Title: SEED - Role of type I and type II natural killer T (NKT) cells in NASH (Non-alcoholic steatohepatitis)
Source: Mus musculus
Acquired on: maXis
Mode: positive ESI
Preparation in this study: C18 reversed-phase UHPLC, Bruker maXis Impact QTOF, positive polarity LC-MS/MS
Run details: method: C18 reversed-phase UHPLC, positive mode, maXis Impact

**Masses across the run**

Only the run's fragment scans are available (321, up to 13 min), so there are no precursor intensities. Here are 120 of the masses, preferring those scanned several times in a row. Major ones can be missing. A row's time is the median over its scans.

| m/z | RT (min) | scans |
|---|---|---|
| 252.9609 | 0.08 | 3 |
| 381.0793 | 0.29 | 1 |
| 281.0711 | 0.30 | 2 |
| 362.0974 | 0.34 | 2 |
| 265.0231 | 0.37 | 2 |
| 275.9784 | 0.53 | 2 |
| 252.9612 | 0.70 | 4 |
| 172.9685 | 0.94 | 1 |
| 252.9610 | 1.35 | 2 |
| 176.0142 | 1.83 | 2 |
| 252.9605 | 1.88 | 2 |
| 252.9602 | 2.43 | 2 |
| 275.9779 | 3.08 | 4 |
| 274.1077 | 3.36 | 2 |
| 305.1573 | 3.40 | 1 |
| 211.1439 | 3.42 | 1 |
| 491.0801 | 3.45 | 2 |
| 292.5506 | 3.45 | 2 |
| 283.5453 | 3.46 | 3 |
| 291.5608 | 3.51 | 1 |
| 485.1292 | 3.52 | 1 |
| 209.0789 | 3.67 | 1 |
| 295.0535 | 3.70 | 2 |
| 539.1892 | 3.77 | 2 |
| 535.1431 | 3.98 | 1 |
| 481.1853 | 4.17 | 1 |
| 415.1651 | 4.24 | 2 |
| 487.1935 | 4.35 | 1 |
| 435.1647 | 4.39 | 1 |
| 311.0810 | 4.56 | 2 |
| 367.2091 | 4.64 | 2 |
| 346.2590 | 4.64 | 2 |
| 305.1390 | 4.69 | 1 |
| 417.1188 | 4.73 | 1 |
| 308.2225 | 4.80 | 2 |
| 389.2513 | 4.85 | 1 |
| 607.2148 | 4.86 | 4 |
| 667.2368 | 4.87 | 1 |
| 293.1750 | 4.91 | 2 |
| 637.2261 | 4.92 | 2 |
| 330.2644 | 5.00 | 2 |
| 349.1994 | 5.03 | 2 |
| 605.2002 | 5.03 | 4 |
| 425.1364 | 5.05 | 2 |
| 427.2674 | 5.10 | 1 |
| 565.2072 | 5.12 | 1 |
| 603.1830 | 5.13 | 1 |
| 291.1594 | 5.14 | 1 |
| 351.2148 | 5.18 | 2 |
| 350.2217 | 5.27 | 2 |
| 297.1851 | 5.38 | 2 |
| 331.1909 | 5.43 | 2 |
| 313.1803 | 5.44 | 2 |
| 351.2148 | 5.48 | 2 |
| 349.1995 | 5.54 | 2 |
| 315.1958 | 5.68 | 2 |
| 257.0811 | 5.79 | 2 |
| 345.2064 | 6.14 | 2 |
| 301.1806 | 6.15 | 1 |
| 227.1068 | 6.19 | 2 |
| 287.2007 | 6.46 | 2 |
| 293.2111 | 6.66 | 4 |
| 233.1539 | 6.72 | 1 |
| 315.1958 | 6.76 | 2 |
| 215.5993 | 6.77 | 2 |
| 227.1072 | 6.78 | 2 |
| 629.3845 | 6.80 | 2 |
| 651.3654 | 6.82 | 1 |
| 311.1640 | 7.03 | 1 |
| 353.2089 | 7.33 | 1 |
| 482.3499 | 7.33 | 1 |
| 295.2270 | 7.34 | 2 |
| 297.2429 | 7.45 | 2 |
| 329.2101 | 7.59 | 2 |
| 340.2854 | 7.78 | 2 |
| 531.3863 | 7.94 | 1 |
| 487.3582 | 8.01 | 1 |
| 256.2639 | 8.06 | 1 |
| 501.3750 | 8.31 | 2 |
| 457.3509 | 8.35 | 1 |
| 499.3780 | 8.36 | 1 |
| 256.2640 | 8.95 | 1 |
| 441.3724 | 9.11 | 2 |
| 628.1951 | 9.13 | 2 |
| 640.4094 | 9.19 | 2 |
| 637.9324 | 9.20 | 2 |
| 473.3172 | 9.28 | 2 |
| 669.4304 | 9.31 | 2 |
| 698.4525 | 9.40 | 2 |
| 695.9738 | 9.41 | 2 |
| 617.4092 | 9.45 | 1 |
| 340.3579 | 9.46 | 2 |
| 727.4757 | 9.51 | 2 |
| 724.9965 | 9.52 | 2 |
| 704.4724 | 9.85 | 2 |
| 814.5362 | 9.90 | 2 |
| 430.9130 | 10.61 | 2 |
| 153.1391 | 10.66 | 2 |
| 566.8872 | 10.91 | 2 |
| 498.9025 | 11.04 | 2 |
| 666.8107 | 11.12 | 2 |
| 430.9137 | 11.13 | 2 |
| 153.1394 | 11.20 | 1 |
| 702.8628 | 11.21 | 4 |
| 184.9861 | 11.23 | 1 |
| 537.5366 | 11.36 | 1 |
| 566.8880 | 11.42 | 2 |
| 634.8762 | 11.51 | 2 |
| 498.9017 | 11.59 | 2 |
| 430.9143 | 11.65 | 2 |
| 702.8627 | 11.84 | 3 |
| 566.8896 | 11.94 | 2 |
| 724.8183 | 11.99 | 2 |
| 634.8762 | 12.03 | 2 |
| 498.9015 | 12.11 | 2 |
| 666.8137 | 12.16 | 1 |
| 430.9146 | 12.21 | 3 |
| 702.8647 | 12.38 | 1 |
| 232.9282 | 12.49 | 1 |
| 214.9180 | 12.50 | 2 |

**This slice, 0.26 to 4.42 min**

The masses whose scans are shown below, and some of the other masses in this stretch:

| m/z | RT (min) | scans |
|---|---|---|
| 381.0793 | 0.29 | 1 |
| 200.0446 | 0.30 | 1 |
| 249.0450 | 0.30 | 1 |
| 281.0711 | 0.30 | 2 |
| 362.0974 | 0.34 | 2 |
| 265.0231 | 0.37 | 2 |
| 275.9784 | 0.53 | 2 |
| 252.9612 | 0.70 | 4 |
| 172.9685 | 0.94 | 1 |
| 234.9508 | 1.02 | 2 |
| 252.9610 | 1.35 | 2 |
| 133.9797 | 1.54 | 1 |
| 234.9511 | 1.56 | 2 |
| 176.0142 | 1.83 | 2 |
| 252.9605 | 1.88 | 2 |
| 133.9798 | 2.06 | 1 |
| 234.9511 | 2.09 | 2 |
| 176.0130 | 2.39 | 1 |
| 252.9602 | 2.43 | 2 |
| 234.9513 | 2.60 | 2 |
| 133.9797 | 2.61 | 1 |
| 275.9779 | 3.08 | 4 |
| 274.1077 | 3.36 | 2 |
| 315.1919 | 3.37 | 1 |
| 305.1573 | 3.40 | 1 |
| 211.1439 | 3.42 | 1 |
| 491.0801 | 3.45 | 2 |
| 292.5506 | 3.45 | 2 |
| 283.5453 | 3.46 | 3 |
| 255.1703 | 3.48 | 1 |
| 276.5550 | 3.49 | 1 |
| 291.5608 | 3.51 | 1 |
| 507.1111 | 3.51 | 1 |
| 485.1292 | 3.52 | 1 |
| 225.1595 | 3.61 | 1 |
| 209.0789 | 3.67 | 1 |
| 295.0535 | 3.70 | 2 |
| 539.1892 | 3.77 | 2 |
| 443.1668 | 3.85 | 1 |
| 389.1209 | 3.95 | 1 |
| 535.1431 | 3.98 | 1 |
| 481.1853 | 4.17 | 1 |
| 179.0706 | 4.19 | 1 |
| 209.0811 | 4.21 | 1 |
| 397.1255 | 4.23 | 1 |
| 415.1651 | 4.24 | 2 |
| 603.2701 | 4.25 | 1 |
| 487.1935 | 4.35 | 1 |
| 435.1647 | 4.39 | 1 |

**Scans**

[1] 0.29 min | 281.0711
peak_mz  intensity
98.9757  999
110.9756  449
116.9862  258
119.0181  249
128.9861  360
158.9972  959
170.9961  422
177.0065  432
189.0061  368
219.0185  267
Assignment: Neutral losses: C6H10O5 to 119.0181. Formula: undetermined. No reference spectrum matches.

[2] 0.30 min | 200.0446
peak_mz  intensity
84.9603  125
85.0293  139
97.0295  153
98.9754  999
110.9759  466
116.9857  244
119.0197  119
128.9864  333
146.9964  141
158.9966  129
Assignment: Probably not a sample metabolite as such: calcium adduct ion, CaC4H13N2O3Na+.

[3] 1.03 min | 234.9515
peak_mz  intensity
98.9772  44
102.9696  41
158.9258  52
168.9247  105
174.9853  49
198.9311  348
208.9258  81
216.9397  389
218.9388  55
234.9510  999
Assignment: Likely inorganic or metal-containing ion.

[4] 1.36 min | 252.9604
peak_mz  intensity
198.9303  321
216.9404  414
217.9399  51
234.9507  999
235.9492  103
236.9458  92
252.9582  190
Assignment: Likely inorganic or metal-containing ion.

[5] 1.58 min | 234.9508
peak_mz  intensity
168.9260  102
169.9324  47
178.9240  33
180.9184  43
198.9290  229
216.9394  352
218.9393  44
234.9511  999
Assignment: Likely inorganic or metal-containing ion.

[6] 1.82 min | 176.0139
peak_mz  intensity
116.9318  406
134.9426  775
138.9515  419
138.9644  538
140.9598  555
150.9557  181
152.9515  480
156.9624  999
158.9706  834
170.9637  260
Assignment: Likely inorganic or metal-containing ion.

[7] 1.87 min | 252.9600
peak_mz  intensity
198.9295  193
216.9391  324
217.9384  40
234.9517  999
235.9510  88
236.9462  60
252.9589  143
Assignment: Likely inorganic or metal-containing ion.

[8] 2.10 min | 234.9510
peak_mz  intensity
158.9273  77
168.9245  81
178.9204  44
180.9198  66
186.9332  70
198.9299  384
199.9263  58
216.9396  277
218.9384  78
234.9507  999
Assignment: Likely inorganic or metal-containing ion.

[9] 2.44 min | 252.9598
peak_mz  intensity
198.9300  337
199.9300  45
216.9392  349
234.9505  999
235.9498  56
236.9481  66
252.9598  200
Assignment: Likely inorganic or metal-containing ion.

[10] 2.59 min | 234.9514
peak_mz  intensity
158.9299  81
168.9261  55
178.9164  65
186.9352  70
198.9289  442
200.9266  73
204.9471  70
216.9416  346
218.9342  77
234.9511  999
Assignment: Likely inorganic or metal-containing ion.

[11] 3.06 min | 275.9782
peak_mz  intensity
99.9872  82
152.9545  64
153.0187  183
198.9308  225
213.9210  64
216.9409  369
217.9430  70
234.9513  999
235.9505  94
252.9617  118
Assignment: Likely inorganic or metal-containing ion.

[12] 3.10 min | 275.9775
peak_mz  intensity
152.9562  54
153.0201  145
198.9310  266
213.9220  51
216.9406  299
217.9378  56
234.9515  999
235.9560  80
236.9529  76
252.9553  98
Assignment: Likely inorganic or metal-containing ion.

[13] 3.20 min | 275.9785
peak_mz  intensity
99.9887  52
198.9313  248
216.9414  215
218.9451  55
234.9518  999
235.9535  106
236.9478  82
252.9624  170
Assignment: Likely inorganic or metal-containing ion.

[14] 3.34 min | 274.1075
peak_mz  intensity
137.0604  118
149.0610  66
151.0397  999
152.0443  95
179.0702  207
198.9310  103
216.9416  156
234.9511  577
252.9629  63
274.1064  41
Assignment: The ion is C15H16NO4+.
Peaks:
137.0604 C8H9O2+
149.0610 C9H9O2+
151.0397 C8H7O3+
179.0702 C10H11O3+ (loss of C5H5NO)
274.1064 C15H16NO4+ precursor

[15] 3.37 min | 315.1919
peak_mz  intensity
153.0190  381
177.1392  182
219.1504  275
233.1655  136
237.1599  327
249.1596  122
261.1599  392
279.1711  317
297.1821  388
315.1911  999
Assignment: Likely formula C15H26N2O5 ([M+H]+, ion C15H27N2O5+).
Peaks:
153.0190 C7H5O4+
177.1392 C11H17N2+
219.1504 C13H19N2O+
233.1655 C14H21N2O+
237.1599 C13H21N2O2+ (loss of C2H6O3)
249.1596 C14H21N2O2+
261.1599 C15H21N2O2+ (loss of 3 H2O)
279.1711 C15H23N2O3+ (loss of 2 H2O)
297.1821 C15H25N2O4+ (loss of H2O)
315.1911 C15H27N2O5+ precursor

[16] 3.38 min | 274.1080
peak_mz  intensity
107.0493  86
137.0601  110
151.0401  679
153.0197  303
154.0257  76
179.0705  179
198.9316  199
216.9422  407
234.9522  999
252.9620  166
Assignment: The ion is C15H16NO4+. Much of the strong signal is not assigned to this ion.

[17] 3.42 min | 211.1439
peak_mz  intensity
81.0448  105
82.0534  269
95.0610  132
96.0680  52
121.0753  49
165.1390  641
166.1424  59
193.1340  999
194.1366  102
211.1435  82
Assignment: Likely formula C11H18N2O2 ([M+H]+, ion C11H19N2O2+). Likely class: Fatty Acyls.
Peaks:
81.0448 C4H5N2+
95.0610 C5H7N2+
121.0753 C7H9N2+ (loss of C4H10O2)
165.1390 C10H17N2+ (loss of CH2O2)
193.1340 C11H17N2O+ (loss of H2O)
211.1435 C11H19N2O2+ precursor
Possible structures for C11H18N2O2 [M+H]+ (probability):
8-(1H-imidazol-5-yl)octanoic acid, O=C(O)CCCCCCCc1cnc[nH]1 (44%)
not listed (56%)

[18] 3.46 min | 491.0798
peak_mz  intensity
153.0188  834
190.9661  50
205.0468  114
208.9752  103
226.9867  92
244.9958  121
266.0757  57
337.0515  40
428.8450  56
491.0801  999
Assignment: Tentative formulas, best first: C18H23N2O10S2+, score 0.13. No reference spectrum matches.

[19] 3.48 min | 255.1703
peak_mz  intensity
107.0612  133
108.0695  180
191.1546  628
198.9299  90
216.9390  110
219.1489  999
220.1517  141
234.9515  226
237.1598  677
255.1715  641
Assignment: The ion is C13H23N2O3+.
Peaks:
107.0612 C6H7N2+
191.1546 C12H19N2+ (loss of CH2O2 + H2O)
219.1489 C13H19N2O+ (loss of 2 H2O)
237.1598 C13H21N2O2+ (loss of H2O)
255.1715 C13H23N2O3+ precursor
Possible structures for C13H22N2O3 [M+H]+ (probability):
O=C(O)CCCCCCCCC(O)c1cnc[nH]1 (in silico) (11%)
not listed (89%)

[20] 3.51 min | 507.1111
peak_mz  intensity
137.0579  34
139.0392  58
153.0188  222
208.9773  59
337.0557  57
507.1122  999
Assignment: Tentative composition C21H24NaO13+.
Peaks:
137.0579 C6H10NaO2+
139.0392 C7H7O3+
153.0188 C7H5O4+
507.1122 C21H24NaO13+ precursor

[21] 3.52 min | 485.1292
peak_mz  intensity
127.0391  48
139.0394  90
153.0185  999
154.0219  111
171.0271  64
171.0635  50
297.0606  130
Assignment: Tentatively COc1cc(O)cc(OC)c1OC1OC(COC(=O)c2cc(O)c(O)c(O)c2)C(O)C(O)C1O or a related isomer (C21H24O13, [M+H]+).
Peaks:
127.0391 C6H7O3+
139.0394 C7H7O3+
153.0185 C7H5O4+
297.0606 C13H13O8+

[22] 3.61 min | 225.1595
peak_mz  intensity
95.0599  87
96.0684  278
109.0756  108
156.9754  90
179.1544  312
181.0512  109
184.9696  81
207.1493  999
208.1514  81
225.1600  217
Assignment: Likely formula C12H20N2O2 ([M+H]+, ion C12H21N2O2+). The call may need more than this one scan.
Peaks:
95.0599 C5H7N2+
109.0756 C6H9N2+
179.1544 C11H19N2+ (loss of CH2O2)
207.1493 C12H19N2O+ (loss of H2O)
225.1600 C12H21N2O2+ precursor
Possible structures for C12H20N2O2 [M+H]+ (probability):
8-(1-methylimidazol-2-yl)octanoic acid, Cn1ccnc1CCCCCCCC(=O)O (36%)
not listed (64%)

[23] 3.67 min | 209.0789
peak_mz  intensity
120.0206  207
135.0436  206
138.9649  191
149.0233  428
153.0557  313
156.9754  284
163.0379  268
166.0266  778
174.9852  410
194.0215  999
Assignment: Neutral losses: C2H6O to 163.0379. Small ions: 153.0557 C8H9O3+. Formula: undetermined. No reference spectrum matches.

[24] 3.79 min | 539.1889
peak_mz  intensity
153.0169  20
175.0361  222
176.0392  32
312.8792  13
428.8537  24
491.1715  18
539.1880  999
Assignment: Tentative composition C27H32NaO10+.
Peaks:
153.0169 C5H6NaO4+
175.0361 C8H8NaO3+
491.1715 C26H28NaO8+ (loss of CH4O2)
539.1880 C27H32NaO10+ precursor
Possible structures for C27H32O10 [M+Na]+ (probability):
COc1cc(C(O)C(CO)Oc2ccc(C(O)C(CO)c3ccc(O)c(OC)c3)cc2OC)ccc1O (29%)
not listed (71%)

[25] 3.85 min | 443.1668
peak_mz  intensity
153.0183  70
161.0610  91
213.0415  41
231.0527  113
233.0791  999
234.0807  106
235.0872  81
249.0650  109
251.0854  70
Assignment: Formula: undetermined. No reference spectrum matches.

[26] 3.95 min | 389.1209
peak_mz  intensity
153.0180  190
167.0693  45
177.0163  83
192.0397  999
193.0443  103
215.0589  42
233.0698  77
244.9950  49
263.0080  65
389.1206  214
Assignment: Likely formula C18H22O8 ([M+Na]+, ion C18H22NaO8+).
Peaks:
153.0180 C7H5O4+
167.0693 C9H11O3+
177.0163 C7H6NaO4+
192.0397 C8H9NaO4+•
389.1206 C18H22NaO8+ precursor
Possible structures for C18H22O8 [M+Na]+ (probability):
COc1cc(C(O)C(CO)Oc2c(OC)cc(O)cc2OC)ccc1O (14%)
COc1cc(C(O)COc2c(OC)cc(O)cc2OC)cc(OC)c1O (in silico) (3%)
not listed (83%)

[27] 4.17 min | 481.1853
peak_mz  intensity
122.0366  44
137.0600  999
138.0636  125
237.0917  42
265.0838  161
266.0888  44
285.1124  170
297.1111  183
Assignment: Likely formula C27H28O8 ([M+H]+, ion C27H29O8+).
Peaks:
137.0600 C8H9O2+
237.0917 C16H13O2+
285.1124 C17H17O4+
297.1111 C18H17O4+

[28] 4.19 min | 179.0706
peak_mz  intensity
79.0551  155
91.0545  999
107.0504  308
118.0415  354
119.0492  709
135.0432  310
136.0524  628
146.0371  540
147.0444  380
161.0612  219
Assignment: Likely formula C10H10O3 ([M+H]+, ion C10H11O3+).
Peaks:
79.0551 C6H7+
91.0545 C7H7+ (loss of C3H4O3)
107.0504 C7H7O+ (loss of C3H4O2)
118.0415 C8H6O+•
119.0492 C8H7O+ (loss of C2H4O2)
135.0432 C8H7O2+ (loss of C2H4O)
136.0524 C8H8O2+•
146.0371 C9H6O2+•
147.0444 C9H7O2+ (loss of CH4O)
Possible structures for C10H10O3 [M+H]+ (probability):
Coniferyl aldehyde, COc1cc(C=CC=O)ccc1O (15%)
3-(3-hydroxy-4-methoxyphenyl)prop-2-enal, COc1ccc(C=CC=O)cc1O (14%)
3-(2-hydroxy-3-methoxyphenyl)prop-2-enal, COc1cccc(C=CC=O)c1O (5%)
3-(3-hydroxy-2-methoxyphenyl)prop-2-enal, COc1c(O)cccc1C=CC=O (4%)
not listed (62%)

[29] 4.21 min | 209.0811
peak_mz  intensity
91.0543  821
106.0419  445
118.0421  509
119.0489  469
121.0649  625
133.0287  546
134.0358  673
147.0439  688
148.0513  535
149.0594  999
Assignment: The ion is C11H13O4+.
Peaks:
91.0543 C7H7+
106.0419 C7H6O+•
118.0421 C8H6O+•
119.0489 C8H7O+ (loss of C3H6O3)
121.0649 C8H9O+ (loss of C3H4O3)
133.0287 C8H5O2+ (loss of C3H8O2)
134.0358 C8H6O2+•
147.0439 C9H7O2+ (loss of C2H6O2)
148.0513 C9H8O2+•
149.0594 C9H9O2+ (loss of C2H4O2)
Possible structures for C11H12O4 [M+H]+ (probability):
Sinapaldehyde, COc1cc(C=CC=O)cc(OC)c1O (15%)
not listed (85%)

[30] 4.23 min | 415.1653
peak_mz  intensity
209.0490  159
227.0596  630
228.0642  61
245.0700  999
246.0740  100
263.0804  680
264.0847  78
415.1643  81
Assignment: Tentative formulas, best first: C17H27N4O6S+, score 0.09. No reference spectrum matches.

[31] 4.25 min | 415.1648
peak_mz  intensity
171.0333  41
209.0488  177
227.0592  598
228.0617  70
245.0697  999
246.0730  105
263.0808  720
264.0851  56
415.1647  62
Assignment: Tentative formulas, best first: C17H27N4O6S+, score 0.09. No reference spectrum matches.

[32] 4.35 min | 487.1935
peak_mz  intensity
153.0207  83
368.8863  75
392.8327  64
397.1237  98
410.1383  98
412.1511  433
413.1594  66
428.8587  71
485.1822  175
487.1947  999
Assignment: Tentative composition C24H32NaO9+.

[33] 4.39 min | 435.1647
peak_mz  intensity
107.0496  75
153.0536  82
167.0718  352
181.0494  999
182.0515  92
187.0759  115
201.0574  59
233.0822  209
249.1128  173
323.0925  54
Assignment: [M+H]+ of C22H26O9; best candidate, uncertain: Ciwujiatone, COc1cc(C(=O)C2COC(c3cc(OC)c(O)c(OC)c3)C2CO)cc(OC)c1O. Likely class: Furanoid lignans.
Peaks:
107.0496 C7H7O+
181.0494 C9H9O4+
187.0759 C12H11O2+
233.0822 C13H13O4+
249.1128 C14H17O4+
323.0925 C19H15O5+
Possible structures for C22H26O9 [M+H]+ (probability):
Ciwujiatone, COc1cc(C(=O)C2COC(c3cc(OC)c(O)c(OC)c3)C2CO)cc(OC)c1O (61%)
not listed (39%)

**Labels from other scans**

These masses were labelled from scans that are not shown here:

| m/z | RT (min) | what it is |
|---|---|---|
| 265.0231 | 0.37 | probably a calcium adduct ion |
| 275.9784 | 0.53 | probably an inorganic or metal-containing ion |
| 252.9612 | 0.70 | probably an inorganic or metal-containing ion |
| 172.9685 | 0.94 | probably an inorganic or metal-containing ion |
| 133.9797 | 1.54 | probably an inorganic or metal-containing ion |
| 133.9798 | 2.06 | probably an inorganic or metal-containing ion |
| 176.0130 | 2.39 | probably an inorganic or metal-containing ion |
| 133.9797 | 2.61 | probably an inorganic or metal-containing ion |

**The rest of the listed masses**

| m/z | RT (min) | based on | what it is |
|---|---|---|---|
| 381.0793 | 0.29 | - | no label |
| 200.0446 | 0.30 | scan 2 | probably a calcium adduct ion |
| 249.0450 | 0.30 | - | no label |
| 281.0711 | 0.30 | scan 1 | no label |
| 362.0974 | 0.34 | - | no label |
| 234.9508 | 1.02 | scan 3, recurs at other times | probably an inorganic or metal-containing ion (perhaps background, or a peak's tail) |
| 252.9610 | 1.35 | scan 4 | probably an inorganic or metal-containing ion |
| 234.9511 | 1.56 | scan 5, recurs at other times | probably an inorganic or metal-containing ion (perhaps background, or a peak's tail) |
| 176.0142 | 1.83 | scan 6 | probably an inorganic or metal-containing ion |
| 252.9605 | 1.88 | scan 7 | probably an inorganic or metal-containing ion |
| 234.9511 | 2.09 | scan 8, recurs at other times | probably an inorganic or metal-containing ion (perhaps background, or a peak's tail) |
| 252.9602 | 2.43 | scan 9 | probably an inorganic or metal-containing ion |
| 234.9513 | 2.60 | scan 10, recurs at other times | probably an inorganic or metal-containing ion (perhaps background, or a peak's tail) |
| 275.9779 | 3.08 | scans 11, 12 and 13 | probably an inorganic or metal-containing ion |
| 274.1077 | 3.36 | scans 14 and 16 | C15H16NO4+ |
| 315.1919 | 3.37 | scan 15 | probably C15H26N2O5 [M+H]+ |
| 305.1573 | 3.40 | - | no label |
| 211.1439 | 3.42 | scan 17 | probably C11H18N2O2 [M+H]+ |
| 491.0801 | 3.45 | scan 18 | no label |
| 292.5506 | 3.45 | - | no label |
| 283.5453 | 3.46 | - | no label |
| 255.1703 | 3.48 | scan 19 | C13H23N2O3+ |
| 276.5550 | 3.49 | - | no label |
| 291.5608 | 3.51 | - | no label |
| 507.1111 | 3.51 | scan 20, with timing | probably [M+Na]+ of the molecule that gives 485.1292 (C21H24O13) |
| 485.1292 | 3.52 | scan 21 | tentatively COc1cc(O)cc(OC)c1OC1OC(COC(=O)c2cc(O)c(O)c(O)c2)C(O)C(O)C1O or an isomer, C21H24O13 [M+H]+ |
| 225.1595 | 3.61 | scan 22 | probably C12H20N2O2 [M+H]+ |
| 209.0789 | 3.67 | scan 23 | no label |
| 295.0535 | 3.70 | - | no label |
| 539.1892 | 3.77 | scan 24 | tentatively C27H32NaO10+ |
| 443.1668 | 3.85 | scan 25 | no label |
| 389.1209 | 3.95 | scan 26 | probably C18H22O8 [M+Na]+ |
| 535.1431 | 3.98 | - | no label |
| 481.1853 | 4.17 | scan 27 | probably C27H28O8 [M+H]+ |
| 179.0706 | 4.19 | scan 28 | probably C10H10O3 [M+H]+ |
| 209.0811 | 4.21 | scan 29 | C11H13O4+ |
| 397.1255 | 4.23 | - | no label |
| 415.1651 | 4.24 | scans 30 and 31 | no label |
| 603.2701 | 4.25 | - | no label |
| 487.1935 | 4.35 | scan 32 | tentatively C24H32NaO9+ |
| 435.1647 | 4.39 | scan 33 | tentatively Ciwujiatone, C22H26O9 [M+H]+ |

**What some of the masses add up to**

- At 3.52 min, 2 masses probably come from one molecule, tentatively COc1cc(O)cc(OC)c1OC1OC(COC(=O)c2cc(O)c(O)c(O)c2)C(O)C(O)C1O or an isomer (C21H24O13): 485.1292 [M+H]+ and 507.1111 [M+Na]+.